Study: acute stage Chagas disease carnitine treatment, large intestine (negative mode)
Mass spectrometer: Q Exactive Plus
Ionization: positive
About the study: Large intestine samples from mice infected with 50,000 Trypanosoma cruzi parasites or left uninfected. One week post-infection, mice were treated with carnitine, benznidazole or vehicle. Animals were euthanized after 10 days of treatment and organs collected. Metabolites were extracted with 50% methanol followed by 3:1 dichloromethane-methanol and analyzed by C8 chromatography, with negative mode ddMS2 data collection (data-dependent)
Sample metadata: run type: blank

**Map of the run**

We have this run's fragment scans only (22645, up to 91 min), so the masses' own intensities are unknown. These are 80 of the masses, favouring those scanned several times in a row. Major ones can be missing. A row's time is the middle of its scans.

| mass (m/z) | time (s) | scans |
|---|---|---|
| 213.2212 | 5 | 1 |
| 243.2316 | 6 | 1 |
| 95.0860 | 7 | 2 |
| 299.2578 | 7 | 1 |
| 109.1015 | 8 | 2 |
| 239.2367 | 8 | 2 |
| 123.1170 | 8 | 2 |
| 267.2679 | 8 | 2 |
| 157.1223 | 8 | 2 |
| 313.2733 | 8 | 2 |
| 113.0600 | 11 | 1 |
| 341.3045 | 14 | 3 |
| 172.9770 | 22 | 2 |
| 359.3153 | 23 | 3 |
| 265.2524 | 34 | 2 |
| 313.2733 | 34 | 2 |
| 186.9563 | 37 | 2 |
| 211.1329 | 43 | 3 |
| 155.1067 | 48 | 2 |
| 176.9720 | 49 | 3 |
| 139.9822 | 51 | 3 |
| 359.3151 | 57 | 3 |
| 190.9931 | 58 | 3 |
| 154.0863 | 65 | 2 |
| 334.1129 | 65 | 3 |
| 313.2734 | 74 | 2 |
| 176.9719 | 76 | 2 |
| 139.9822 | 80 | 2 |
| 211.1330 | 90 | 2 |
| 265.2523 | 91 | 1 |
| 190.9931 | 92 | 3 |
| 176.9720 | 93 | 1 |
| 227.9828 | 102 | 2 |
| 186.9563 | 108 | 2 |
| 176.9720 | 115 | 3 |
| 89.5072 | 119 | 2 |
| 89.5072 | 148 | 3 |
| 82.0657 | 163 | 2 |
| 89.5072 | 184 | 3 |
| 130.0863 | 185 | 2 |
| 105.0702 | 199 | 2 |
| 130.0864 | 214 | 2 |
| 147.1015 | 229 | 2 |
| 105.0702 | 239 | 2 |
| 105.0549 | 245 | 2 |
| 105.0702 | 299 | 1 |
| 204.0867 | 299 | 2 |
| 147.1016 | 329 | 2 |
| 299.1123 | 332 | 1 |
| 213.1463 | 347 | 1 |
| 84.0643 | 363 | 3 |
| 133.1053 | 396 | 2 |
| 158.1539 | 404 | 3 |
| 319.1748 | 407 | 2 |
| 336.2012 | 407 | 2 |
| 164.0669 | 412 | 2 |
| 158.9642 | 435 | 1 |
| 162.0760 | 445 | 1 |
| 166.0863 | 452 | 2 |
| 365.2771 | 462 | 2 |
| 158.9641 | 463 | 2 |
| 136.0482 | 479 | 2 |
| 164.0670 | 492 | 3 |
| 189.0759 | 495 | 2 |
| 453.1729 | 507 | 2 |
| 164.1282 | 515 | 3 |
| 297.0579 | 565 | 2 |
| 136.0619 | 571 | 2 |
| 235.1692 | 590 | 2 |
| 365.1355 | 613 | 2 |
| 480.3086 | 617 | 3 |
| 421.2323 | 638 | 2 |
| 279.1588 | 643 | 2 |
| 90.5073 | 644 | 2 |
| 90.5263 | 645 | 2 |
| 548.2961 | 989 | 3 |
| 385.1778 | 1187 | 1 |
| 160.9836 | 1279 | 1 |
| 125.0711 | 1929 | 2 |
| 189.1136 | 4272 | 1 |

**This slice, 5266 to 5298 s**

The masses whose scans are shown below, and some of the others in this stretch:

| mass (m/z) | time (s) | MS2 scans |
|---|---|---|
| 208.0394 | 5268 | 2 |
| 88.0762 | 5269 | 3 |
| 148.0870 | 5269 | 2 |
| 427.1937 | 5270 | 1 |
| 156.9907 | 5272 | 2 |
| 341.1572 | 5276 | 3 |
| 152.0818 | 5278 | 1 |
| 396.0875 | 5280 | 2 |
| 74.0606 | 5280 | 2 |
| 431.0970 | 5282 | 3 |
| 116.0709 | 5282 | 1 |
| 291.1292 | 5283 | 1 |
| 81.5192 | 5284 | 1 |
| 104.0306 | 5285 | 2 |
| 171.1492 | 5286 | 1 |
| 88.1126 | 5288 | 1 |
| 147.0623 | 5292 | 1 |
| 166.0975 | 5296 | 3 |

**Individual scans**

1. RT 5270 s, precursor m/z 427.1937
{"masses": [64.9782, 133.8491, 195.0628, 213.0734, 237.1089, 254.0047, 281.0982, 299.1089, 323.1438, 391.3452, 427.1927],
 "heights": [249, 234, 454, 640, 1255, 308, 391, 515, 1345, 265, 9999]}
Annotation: C19H32NaO9+; most likely C19H32O9 as [M+Na]+. No structure assigned.

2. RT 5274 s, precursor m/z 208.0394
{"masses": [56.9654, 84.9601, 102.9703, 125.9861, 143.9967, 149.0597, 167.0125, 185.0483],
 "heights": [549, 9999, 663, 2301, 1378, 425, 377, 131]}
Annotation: Likely inorganic or metal-containing ion.

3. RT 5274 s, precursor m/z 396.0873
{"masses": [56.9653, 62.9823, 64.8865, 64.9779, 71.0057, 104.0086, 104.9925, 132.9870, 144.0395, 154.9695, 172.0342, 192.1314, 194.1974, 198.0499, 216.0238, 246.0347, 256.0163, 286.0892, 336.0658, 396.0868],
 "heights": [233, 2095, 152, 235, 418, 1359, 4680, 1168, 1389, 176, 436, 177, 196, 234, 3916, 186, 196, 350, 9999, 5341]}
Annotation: Mass differences fit C2H4O2 to 336.0658, C6H12O6 to 216.0238.

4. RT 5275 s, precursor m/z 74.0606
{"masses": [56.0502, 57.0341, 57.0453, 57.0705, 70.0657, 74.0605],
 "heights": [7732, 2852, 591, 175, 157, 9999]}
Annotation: Best ion formula, uncertain: C3H8NO+.
Peaks:
  56.0502: C3H6N+
  57.0341: C3H5O+
  74.0605: precursor
Possible structures for C3H7NO [M+H]+ (probability):
  2-aminoprop-2-en-1-ol, C=C(N)CO, p=15%
  N-Methylacetamide, CNC(C)=O, p=11%
  Propanamide, CCC(N)=O, p=9%
  3-aminoprop-2-en-1-ol, NC=CCO, p=8%
  Aminoacetone, CC(=O)CN, p=7%
  other, p=50%

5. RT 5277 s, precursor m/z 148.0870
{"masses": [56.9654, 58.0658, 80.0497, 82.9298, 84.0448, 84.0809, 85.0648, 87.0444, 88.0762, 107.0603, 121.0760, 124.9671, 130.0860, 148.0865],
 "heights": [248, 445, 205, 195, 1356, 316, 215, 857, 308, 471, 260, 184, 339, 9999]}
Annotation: Best ion formula, uncertain: C8H10N3+. May be an in-source fragment.

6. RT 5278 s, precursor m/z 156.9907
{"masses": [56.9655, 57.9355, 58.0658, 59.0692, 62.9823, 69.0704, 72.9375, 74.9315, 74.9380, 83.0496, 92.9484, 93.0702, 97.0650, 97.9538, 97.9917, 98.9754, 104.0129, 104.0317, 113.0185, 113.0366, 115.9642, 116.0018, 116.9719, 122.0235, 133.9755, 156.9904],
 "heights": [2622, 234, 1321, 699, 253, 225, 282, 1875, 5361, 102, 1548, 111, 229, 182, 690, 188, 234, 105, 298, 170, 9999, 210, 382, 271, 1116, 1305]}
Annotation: Likely inorganic or metal-containing ion.

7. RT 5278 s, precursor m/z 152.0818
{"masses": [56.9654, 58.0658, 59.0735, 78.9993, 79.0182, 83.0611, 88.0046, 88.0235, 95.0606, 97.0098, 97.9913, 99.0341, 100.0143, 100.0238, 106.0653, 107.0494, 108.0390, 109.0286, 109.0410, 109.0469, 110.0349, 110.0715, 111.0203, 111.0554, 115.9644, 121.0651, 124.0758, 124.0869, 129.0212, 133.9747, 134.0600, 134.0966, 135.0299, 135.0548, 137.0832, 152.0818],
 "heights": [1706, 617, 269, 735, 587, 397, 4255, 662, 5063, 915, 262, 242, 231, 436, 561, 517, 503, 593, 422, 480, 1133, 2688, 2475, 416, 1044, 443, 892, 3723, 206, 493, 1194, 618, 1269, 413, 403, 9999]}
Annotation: Best ion formula, uncertain: C7H10N3O+.

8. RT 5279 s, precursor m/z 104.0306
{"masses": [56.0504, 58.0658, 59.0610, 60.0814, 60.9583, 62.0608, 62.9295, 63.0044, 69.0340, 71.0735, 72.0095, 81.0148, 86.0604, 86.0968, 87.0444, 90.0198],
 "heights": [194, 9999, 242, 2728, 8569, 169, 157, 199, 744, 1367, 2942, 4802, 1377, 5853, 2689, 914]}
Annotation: Unassigned.

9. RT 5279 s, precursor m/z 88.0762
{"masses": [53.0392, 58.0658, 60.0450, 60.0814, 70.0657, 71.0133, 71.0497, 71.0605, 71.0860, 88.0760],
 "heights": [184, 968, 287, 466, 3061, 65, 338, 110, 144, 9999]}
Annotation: C4H10NO+; most likely C4H9NO as [M+H]+. No structure assigned.
Peaks:
  53.0392: C4H5+
  58.0658: C3H8N+
  60.0450: C2H6NO+
  60.0814: C3H10N+
  70.0657: C4H8N+
  71.0497: C4H7O+
  88.0760: precursor
Possible structures for C4H9NO [M+H]+ (probability):
  2-methylazetidin-2-ol, CC1(O)CCN1, p=7%
  3-aminobut-3-en-2-ol, C=C(N)C(C)O, p=5%
  1-imino-2-methylpropan-2-ol, CC(C)(O)C=N, p=3%
  other, p=85%

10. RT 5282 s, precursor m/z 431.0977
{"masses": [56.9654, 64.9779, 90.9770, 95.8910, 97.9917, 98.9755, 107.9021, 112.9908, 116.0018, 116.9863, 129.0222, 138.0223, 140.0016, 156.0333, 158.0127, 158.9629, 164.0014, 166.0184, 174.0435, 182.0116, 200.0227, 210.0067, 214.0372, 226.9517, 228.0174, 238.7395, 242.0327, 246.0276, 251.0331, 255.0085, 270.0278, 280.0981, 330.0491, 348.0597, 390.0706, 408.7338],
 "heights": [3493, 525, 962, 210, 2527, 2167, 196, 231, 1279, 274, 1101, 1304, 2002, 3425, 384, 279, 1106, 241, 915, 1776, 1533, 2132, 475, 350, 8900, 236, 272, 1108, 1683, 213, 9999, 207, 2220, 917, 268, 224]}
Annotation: Likely calcium adduct ion: CaC15H23N2O10+.

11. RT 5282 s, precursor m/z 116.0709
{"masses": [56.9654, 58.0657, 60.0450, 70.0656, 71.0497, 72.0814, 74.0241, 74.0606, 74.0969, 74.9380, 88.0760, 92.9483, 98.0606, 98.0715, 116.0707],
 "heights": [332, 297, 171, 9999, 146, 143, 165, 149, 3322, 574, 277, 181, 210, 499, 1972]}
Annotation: Likely Proline, O=C(O)C1CCCN1 (C5H9NO2, [M+H]+). Class: Carboxylic acids and derivatives.
Peaks:
  70.0656: C4H8N+ pyrrolinium (proline/pyrrolidine immonium)
  116.0707: precursor
Possible structures for C5H9NO2 [M+H]+ (probability):
  Proline, O=C(O)C1CCCN1, p=81%
  2-(prop-1-enylamino)acetic acid, CC=CNCC(=O)O, p=3%
  other, p=16%

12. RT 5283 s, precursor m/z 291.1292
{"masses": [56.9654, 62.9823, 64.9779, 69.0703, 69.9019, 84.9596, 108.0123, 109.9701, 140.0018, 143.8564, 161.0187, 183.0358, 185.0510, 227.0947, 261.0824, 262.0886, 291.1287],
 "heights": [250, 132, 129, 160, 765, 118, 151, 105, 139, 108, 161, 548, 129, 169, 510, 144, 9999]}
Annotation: Composition C20H20P+; not identified further.

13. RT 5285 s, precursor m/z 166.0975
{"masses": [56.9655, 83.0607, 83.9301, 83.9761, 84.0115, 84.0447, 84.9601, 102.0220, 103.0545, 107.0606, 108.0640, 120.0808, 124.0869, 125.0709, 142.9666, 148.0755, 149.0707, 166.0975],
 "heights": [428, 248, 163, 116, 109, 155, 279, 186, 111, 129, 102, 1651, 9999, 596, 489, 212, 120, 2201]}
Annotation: C8H12N3O+; most likely C8H11N3O as [M+H]+. No structure assigned.
Peaks:
  124.0869: C6H10N3+
  125.0709: C6H9N2O+
  166.0975: precursor

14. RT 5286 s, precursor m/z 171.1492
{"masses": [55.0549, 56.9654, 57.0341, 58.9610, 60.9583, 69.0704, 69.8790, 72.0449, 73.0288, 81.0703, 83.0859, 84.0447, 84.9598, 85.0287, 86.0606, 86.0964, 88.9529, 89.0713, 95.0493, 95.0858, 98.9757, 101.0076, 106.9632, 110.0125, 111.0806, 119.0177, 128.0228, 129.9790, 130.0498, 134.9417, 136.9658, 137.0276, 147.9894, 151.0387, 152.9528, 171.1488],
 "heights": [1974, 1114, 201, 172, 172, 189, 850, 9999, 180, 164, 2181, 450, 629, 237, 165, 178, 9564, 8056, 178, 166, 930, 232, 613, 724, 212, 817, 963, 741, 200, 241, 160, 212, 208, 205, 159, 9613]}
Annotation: C9H19N2O+; most likely C9H18N2O as [M+H]+. No structure assigned.
Peaks:
  55.0549: C4H7+
  72.0449: C3H6NO+
  83.0859: C6H11+
  84.0447: C4H6NO+
  89.0713: C3H9N2O+
  171.1488: precursor
Possible structures for C9H18N2O [M+H]+ (probability):
  3-Cyclohexyl-1,1-dimethylurea, CN(C)C(=O)NC1CCCCC1, p=28%
  other, p=72%

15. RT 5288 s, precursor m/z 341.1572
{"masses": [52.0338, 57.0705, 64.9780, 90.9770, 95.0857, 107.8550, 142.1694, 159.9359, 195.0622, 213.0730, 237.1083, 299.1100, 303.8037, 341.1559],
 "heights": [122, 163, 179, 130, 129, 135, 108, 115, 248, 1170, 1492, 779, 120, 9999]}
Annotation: Mass differences fit C3H6 to 299.1100. By mass alone: 95.0857 C7H11+.

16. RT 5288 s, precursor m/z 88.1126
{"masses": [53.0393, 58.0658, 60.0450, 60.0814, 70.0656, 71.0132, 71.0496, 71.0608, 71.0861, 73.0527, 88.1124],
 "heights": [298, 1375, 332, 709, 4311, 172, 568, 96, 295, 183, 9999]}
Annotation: C5H14N+; most likely C5H13N as [M+H]+. No structure assigned.

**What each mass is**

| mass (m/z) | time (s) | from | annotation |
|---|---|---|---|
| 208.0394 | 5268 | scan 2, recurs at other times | probably an inorganic or metal-containing ion (perhaps background, or a peak's tail) |
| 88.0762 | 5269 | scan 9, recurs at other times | probably C4H9NO [M+H]+ (perhaps background, or a peak's tail) |
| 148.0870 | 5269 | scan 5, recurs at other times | tentatively C8H10N3+ (perhaps background, or a peak's tail) |
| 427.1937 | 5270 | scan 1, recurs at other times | probably C19H32O9 [M+Na]+ (perhaps background, or a peak's tail) |
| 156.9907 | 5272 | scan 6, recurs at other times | probably an inorganic or metal-containing ion (perhaps background, or a peak's tail) |
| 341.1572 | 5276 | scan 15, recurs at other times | no label (perhaps background, or a peak's tail) |
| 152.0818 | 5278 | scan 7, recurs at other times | tentatively C7H10N3O+ (perhaps background, or a peak's tail) |
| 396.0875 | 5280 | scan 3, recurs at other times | no label (perhaps background, or a peak's tail) |
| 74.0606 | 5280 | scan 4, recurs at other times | tentatively C3H8NO+ (perhaps background, or a peak's tail) |
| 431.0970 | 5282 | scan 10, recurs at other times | probably a calcium adduct ion (perhaps background, or a peak's tail) |
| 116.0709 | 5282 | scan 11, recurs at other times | likely Proline, C5H9NO2 [M+H]+ (perhaps background, or a peak's tail) |
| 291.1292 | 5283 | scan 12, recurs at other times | probably C20H20P+ (perhaps background, or a peak's tail) |
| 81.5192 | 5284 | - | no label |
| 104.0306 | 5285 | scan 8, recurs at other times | no label (perhaps background, or a peak's tail) |
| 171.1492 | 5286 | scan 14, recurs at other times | probably C9H18N2O [M+H]+ (perhaps background, or a peak's tail) |
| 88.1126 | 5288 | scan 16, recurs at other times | probably C5H13N [M+H]+ (perhaps background, or a peak's tail) |
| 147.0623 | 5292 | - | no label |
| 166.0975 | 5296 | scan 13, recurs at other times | probably C8H11N3O [M+H]+ (perhaps background, or a peak's tail) |